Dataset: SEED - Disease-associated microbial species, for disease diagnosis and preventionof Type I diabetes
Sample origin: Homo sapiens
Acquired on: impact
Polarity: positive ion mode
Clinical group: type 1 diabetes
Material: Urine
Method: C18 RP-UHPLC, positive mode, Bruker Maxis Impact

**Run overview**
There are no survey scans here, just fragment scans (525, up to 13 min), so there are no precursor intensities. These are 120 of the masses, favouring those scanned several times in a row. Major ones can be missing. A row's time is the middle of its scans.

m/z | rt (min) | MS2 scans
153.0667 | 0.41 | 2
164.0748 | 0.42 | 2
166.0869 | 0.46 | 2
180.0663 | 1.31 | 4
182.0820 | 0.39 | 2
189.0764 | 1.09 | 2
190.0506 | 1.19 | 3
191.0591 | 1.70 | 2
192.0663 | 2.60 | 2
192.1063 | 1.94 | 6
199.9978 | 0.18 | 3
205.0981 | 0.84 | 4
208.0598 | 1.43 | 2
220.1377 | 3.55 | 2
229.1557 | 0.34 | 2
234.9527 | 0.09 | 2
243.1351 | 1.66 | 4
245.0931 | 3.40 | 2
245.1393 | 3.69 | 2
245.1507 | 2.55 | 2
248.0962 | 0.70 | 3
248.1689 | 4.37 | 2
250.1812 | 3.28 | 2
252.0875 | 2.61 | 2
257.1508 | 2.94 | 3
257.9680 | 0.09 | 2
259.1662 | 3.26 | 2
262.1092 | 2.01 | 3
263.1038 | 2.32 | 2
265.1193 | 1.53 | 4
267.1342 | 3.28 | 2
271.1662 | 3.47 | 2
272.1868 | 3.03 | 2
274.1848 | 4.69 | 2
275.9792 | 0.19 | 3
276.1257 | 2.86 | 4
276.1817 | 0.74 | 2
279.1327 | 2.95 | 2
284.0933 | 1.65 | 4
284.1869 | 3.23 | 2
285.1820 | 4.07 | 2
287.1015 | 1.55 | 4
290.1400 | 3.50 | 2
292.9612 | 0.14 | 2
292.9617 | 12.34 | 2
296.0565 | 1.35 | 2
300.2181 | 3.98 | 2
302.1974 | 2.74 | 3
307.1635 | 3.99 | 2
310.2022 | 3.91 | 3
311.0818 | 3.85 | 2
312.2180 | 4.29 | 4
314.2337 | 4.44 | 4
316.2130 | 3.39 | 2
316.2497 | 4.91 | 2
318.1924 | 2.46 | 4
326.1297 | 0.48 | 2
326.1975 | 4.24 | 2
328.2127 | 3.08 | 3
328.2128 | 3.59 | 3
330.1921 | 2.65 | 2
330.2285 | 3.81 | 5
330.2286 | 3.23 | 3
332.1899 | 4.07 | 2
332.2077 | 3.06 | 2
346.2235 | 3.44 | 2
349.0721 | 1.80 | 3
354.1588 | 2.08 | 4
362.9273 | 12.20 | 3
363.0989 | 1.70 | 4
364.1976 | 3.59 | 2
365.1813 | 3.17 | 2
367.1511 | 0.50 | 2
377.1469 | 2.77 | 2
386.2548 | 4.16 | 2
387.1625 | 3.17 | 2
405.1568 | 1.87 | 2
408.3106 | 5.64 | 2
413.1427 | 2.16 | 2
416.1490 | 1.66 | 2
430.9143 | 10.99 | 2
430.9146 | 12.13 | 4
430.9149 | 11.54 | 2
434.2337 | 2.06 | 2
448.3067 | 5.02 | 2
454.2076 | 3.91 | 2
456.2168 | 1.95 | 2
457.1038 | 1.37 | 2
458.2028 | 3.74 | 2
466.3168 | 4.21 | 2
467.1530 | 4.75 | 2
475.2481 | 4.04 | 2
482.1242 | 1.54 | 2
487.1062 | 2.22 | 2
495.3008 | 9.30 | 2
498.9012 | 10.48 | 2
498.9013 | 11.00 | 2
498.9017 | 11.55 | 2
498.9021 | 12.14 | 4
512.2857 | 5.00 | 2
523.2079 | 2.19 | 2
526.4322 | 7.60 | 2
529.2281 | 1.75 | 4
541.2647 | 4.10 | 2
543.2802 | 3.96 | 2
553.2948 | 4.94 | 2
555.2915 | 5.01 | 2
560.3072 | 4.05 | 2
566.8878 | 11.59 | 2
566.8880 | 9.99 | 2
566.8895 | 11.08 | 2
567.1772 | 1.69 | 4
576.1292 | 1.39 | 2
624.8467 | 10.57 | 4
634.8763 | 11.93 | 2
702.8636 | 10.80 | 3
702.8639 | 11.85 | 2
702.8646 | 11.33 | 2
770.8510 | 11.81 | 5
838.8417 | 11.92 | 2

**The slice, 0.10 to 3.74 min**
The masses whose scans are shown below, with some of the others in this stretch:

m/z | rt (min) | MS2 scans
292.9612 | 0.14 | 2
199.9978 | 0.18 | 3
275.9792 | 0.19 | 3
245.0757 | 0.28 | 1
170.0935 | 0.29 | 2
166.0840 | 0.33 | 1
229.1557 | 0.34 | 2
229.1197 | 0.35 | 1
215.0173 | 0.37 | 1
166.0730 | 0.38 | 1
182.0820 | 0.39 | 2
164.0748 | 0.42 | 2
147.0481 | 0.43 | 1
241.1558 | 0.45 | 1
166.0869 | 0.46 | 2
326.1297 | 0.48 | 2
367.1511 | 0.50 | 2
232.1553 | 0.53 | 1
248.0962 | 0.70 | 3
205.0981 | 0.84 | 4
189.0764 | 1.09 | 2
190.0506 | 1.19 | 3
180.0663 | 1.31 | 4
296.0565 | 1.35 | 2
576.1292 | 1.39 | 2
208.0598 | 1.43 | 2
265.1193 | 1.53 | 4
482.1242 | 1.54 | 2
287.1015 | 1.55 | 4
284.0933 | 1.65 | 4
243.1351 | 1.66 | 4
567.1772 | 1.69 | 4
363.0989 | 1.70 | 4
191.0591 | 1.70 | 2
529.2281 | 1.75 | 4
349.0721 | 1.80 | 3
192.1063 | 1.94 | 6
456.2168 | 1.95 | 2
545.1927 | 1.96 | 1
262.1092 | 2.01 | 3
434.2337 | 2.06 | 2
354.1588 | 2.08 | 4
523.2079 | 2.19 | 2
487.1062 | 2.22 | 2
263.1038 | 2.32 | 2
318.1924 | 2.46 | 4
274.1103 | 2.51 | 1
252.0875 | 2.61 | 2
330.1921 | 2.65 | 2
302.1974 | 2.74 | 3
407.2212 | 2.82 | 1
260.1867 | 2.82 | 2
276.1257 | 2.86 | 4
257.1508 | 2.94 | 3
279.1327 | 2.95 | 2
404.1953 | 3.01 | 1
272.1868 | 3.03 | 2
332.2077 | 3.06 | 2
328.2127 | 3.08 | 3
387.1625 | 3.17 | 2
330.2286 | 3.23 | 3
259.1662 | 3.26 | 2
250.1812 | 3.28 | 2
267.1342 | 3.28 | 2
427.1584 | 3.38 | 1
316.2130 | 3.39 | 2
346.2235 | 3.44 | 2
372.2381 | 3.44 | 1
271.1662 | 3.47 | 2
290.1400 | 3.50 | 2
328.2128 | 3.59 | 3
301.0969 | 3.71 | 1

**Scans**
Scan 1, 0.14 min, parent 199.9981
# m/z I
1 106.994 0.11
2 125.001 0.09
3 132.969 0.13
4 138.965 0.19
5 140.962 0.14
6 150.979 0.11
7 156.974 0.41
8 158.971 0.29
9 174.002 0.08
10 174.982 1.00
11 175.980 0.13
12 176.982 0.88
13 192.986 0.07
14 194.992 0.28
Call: Likely inorganic or metal-containing ion. Estimated probability 0.80.

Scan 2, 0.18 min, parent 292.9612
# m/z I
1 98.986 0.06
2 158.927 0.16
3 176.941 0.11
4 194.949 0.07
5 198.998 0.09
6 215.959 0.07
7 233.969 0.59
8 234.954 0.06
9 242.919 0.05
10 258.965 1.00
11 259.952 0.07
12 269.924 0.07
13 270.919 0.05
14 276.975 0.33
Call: Likely inorganic or metal-containing ion. Estimated probability 0.80.

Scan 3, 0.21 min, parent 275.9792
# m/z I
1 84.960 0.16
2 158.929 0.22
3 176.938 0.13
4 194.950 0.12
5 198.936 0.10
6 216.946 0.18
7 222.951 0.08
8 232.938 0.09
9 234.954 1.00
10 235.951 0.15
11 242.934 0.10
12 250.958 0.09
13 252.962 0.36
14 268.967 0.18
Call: Likely inorganic or metal-containing ion. A better scan would help confirm this. Estimated probability 0.78.

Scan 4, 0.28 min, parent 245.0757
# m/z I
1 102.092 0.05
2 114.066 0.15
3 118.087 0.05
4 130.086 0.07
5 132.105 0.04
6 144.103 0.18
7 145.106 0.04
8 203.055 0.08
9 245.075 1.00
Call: Ion formula probably C7H14N2NaO6+. This ion alone may not settle the call.

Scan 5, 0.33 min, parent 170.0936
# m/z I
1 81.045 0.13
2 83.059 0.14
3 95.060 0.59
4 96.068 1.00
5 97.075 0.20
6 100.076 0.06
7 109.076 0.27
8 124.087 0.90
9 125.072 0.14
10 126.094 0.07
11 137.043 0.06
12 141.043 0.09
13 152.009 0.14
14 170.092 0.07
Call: Likely 3-methylhistidine, Cn1cncc1CC(N)C(=O)O (C7H11N3O2, [M+H]+). Estimated probability 0.73.
Structure candidates for C7H11N3O2 [M+H]+, most likely first:
0.73 3-methylhistidine, Cn1cncc1CC(N)C(=O)O
0.05 1-Methyl-L-histidine, Cn1cnc(CC(N)C(=O)O)c1
0.22 other
Peak assignments:
81.045 C4H5N2+ (loss of C3H7NO2)
95.060 C5H7N2+ (loss of C2H5NO2)
100.076 C5H10NO+ (loss of C2H2N2O)
109.076 C6H9N2+ (loss of CH3NO2)
124.087 C6H10N3+ (loss of CH2O2)
125.072 C6H9N2O+ (loss of CH3NO)
170.092 precursor

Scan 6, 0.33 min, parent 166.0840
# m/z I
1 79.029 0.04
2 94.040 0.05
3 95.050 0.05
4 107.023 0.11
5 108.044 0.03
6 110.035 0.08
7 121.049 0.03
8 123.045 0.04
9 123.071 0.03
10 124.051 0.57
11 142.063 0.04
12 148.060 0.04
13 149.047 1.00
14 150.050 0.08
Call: Likely siloxane background ion. Estimated probability 0.95.

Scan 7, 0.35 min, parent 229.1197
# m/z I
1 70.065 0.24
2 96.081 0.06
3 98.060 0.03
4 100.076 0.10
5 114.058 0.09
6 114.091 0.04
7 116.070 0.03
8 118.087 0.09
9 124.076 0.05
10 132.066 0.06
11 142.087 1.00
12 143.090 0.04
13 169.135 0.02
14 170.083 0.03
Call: C10H17N2O4+; most likely C10H16N2O4 as [M+H]+. No structure assigned. Estimated probability 0.82.
Peak assignments:
70.065 C4H8N+
96.081 C6H10N+
100.076 C5H10NO+
118.087 C5H12NO2+
124.076 C7H10NO+
132.066 C5H10NO3+ (loss of C5H7NO)
142.087 C7H12NO2+ (loss of C3H5NO2)

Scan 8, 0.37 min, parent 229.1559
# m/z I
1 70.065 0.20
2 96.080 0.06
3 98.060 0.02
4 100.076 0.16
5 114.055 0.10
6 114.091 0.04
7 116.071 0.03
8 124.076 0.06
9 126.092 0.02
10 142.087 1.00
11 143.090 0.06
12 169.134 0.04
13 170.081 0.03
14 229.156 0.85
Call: [M]+ of C11H21N2O3; best candidate, uncertain: Tmap, CC(C(=O)N1CCCC1C(=O)[O-])[N+](C)(C)C. Estimated probability 0.68. Likely class: Carboxylic acids and derivatives.
Structure candidates for C11H20N2O3 [M]+, most likely first:
0.68 Tmap, CC(C(=O)N1CCCC1C(=O)[O-])[N+](C)(C)C
0.32 other
Peak assignments:
70.065 C4H8N+
96.080 C6H10N+
100.076 C5H10NO+
114.055 C5H8NO2+
114.091 C6H12NO+
124.076 C7H10NO+
142.087 C7H12NO2+ (loss of C4H9NO)
229.156 precursor

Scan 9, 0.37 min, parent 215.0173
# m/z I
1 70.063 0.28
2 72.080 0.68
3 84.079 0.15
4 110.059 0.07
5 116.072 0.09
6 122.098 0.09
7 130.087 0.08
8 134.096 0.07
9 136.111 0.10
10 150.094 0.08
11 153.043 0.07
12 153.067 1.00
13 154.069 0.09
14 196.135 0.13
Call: Unknown.

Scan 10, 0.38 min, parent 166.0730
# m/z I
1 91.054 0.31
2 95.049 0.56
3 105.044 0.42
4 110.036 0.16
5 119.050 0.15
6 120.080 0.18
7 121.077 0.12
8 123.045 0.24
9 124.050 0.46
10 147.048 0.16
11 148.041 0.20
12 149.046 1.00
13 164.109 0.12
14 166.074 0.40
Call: Ion formula C6H8N5O+; adduct and structure open. A better scan would help confirm this.

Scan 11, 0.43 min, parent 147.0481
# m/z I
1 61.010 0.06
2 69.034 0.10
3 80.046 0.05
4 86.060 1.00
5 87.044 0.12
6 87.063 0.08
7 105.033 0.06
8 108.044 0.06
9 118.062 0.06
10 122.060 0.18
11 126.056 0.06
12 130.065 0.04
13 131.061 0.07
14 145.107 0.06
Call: Ion formula probably C6H11O2S+. This spectrum alone may not be enough to confirm it. Some main peaks are unassigned, so the spectrum may be mixed.

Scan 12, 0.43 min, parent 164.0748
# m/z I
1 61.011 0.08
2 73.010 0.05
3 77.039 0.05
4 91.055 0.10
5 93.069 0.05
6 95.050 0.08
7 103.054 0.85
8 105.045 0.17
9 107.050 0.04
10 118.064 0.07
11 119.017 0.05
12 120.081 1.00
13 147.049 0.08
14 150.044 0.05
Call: Not annotated.

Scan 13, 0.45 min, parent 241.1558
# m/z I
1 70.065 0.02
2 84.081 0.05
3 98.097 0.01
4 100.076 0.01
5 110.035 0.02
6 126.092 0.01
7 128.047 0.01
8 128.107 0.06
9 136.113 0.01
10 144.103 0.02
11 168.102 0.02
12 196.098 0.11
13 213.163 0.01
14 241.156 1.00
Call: Ion formula C12H21N2O3+; adduct and structure open. Estimated probability 0.95.
Peak assignments:
70.065 C4H8N+
84.081 C5H10N+
98.097 C6H12N+
100.076 C5H10NO+
126.092 C7H12NO+
128.107 C7H14NO+
136.113 C9H14N+
144.103 C7H14NO2+ (loss of C5H7NO)
168.102 C9H14NO2+ (loss of C3H7NO)
241.156 precursor

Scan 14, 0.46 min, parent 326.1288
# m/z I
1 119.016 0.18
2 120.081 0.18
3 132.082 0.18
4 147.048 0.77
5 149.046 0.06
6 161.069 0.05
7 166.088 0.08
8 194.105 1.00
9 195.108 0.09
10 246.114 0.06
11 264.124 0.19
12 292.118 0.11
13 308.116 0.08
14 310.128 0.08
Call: C12H24NO7S+; most likely C12H23NO7S as [M+H]+. No structure assigned. A better scan would help confirm this. Estimated probability 0.75.
Peak assignments:
119.016 C4H7O2S+
120.081 C8H10N+
132.082 C9H10N+
147.048 C6H11O2S+
308.116 C12H22NO6S+ (loss of H2O)

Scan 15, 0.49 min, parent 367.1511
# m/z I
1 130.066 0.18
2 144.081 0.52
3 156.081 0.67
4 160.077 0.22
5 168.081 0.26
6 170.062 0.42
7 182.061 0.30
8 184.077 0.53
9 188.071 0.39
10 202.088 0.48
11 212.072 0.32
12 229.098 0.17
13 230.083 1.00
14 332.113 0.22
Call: Possibly a dimer of the ion at 184.077. Precursor loses H2O + NH3 to 332.113. By mass alone: 156.081 C11H10N+, 144.081 C10H10N+, 130.066 C9H8N+. Commonly read as 130.066 (indole methylene), though other structures fit.

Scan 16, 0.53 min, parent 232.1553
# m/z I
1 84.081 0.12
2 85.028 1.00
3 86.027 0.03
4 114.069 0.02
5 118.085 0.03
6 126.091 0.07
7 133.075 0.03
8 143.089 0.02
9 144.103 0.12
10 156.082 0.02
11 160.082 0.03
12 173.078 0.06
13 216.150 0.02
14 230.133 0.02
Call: Ion formula C11H22NO4+; adduct and structure open. Estimated probability 0.98. Likely class: Fatty Acyls. A better scan would help confirm this.
Peak assignments:
84.081 C5H10N+
85.028 C4H5O2+
126.091 C7H12NO+

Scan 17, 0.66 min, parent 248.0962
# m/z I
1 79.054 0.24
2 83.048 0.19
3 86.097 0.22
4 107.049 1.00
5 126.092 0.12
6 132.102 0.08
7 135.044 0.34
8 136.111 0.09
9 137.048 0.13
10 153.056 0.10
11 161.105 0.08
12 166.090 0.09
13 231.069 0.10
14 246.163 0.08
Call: Ion formula probably C10H18NO4S+. Estimated probability 0.55.
Peak assignments:
79.054 C6H7+
86.097 C5H12N+
107.049 C7H7O+
126.092 C7H12NO+
132.102 C6H14NO2+
135.044 C8H7O2+
136.111 C9H14N+
153.056 C8H9O3+
166.090 C6H16NO2S+ (loss of C4H2O2)
231.069 C10H15O4S+ (loss of NH3)

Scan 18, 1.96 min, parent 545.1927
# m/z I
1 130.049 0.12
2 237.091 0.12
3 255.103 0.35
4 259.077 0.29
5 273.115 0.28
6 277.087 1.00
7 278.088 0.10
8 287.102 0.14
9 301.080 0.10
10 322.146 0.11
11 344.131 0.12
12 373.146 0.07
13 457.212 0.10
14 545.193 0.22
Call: Ranked ion formulas (unconfirmed): C22H33N4O10S+ 0.24. By mass alone: 130.049 C5H8NO3+.

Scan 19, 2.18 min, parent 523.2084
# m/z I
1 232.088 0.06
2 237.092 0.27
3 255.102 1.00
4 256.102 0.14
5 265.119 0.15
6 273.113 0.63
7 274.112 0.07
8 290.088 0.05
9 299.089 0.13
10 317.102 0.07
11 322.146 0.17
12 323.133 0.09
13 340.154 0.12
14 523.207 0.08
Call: Ranked ion formulas (unconfirmed): C20H35N4O10S+ 0.09.

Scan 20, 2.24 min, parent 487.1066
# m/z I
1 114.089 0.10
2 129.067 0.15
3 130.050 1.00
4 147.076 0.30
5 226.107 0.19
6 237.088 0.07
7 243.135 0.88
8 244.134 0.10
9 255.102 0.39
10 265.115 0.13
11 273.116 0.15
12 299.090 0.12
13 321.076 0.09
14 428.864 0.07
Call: By mass alone: 147.076 C5H11N2O3+, 130.050 C5H8NO3+.

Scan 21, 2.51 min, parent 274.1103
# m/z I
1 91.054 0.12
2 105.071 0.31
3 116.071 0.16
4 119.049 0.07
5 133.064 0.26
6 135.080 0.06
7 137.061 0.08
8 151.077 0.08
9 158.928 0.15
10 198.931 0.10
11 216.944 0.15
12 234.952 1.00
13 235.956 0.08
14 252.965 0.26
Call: By mass alone: 137.061 C8H9O2+, 116.071 C5H10NO2+, 91.054 C7H7+.

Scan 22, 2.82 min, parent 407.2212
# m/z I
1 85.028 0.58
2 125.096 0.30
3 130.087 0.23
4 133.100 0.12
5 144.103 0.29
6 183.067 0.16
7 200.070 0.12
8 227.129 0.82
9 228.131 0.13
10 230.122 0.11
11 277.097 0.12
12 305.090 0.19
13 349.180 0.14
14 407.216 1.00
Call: By mass alone: 130.087 C6H12NO2+, 125.096 C8H13O+.

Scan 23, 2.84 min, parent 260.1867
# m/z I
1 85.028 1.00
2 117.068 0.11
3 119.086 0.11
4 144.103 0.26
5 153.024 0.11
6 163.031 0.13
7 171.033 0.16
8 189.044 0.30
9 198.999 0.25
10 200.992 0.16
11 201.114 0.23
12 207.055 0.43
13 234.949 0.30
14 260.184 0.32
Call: Ion formula probably C13H26NO4+. Some main peaks are unassigned, so the spectrum may be mixed.

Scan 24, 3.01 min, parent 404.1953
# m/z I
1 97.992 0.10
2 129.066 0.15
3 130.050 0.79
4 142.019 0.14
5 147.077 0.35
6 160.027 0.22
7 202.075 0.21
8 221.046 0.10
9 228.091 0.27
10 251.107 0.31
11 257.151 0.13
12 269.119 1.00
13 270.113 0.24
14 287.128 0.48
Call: By mass alone: 130.050 C5H8NO3+, 129.066 C5H9N2O2+.

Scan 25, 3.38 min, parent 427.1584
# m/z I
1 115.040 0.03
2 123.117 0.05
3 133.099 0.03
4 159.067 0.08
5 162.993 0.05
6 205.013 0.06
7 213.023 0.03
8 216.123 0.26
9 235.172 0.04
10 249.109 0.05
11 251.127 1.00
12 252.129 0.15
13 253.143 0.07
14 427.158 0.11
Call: Ion formula probably C18H28NaO10+. Estimated probability 0.69.
Peak assignments:
123.117 C9H15+
249.109 C12H18NaO4+
251.127 C12H20NaO4+
253.143 C14H21O4+
427.158 precursor

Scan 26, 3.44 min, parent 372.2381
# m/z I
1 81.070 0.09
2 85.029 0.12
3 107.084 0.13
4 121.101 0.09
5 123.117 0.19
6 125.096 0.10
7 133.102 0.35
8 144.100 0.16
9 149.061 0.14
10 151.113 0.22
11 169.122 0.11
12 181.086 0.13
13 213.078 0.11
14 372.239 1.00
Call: Ion formula probably C19H34NO6+. Estimated probability 0.74.
Peak assignments:
81.070 C6H9+
85.029 C4H5O2+
121.101 C9H13+
123.117 C9H15+
125.096 C8H13O+
133.102 C10H13+
149.061 C9H9O2+
169.122 C10H17O2+
181.086 C10H13O3+
372.239 precursor

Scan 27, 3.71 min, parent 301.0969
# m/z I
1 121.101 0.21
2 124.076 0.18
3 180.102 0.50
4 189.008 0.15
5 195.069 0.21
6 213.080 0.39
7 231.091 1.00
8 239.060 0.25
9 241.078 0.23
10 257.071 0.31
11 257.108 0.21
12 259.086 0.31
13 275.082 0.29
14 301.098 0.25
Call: Ranked ion formulas (unconfirmed): C11H17N4O4S+ 0.43. Precursor loses C2H2O to 259.086. By mass alone: 121.101 C9H13+.

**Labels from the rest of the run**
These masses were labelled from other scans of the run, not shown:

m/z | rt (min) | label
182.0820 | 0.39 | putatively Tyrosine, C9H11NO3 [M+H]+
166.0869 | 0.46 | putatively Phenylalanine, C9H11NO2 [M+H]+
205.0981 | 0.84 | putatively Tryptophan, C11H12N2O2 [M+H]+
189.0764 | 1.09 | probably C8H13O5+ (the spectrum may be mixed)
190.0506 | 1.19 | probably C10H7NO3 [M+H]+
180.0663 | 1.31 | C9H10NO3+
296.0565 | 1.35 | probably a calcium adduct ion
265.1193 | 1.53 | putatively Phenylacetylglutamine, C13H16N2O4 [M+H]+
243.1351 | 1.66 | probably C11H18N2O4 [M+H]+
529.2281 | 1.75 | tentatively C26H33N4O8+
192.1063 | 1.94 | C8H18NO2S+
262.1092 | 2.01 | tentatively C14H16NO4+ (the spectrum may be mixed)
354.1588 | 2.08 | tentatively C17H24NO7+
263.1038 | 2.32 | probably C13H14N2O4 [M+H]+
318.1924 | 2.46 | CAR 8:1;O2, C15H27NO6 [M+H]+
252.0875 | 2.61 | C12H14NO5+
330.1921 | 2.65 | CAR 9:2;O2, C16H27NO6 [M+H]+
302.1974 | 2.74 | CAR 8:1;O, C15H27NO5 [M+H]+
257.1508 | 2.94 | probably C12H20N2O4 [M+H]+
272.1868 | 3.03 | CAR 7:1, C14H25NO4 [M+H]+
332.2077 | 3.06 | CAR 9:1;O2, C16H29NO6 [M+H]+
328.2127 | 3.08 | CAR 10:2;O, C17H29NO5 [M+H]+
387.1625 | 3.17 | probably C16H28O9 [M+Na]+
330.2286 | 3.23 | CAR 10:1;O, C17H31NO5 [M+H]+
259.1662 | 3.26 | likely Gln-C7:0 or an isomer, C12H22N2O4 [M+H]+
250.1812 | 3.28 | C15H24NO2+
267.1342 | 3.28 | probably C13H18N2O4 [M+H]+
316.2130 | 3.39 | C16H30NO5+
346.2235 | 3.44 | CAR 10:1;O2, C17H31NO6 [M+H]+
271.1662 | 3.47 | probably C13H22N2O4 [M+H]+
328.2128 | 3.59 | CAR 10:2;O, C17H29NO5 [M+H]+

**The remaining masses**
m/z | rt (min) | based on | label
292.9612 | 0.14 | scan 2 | probably an inorganic or metal-containing ion
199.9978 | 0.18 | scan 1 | probably an inorganic or metal-containing ion
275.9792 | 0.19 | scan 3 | probably an inorganic or metal-containing ion
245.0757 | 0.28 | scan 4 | tentatively C7H14N2NaO6+
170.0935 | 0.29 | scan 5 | likely 3-methylhistidine, C7H11N3O2 [M+H]+
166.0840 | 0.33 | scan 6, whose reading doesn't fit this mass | unlabelled
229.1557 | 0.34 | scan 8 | tentatively Tmap, C11H21N2O3 [M]+
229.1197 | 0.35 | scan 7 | probably C10H16N2O4 [M+H]+
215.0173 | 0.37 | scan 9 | unlabelled
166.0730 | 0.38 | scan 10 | probably C6H8N5O+
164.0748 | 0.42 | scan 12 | unlabelled
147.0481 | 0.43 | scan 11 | tentatively C6H11O2S+ (the spectrum may be mixed)
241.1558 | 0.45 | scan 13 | C12H21N2O3+
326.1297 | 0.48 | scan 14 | probably C12H23NO7S [M+H]+
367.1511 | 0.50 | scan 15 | unlabelled
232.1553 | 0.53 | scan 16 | probably C11H22NO4+
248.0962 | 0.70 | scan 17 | tentatively C10H18NO4S+
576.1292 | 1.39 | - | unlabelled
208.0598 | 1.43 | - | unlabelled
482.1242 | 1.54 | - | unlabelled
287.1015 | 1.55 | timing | probably [M+Na]+ of the molecule that gives 265.1193 (putatively Phenylacetylglutamine)
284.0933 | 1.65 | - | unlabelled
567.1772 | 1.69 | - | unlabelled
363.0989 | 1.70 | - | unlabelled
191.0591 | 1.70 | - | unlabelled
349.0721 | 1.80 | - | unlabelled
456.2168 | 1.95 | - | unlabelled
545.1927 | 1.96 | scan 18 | unlabelled
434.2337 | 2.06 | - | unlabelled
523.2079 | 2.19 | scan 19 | unlabelled
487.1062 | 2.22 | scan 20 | unlabelled
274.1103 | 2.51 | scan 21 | unlabelled
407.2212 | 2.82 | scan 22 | unlabelled
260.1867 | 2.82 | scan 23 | tentatively C13H26NO4+ (the spectrum may be mixed)
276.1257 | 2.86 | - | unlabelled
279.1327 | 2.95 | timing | probably [M+Na]+ of the molecule that gives 257.1508 (C12H20N2O4)
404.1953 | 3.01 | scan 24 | unlabelled
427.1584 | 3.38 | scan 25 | tentatively C18H28NaO10+
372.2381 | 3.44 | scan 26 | tentatively C19H34NO6+
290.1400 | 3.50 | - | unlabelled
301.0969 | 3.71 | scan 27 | unlabelled

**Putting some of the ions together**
- At 1.53 min, 2 masses probably come from one molecule, putatively Phenylacetylglutamine (C13H16N2O4): 265.1193 [M+H]+ and 287.1015 [M+Na]+.
- At 2.94 min, 2 masses probably come from one molecule, C12H20N2O4: 257.1508 [M+H]+ and 279.1327 [M+Na]+.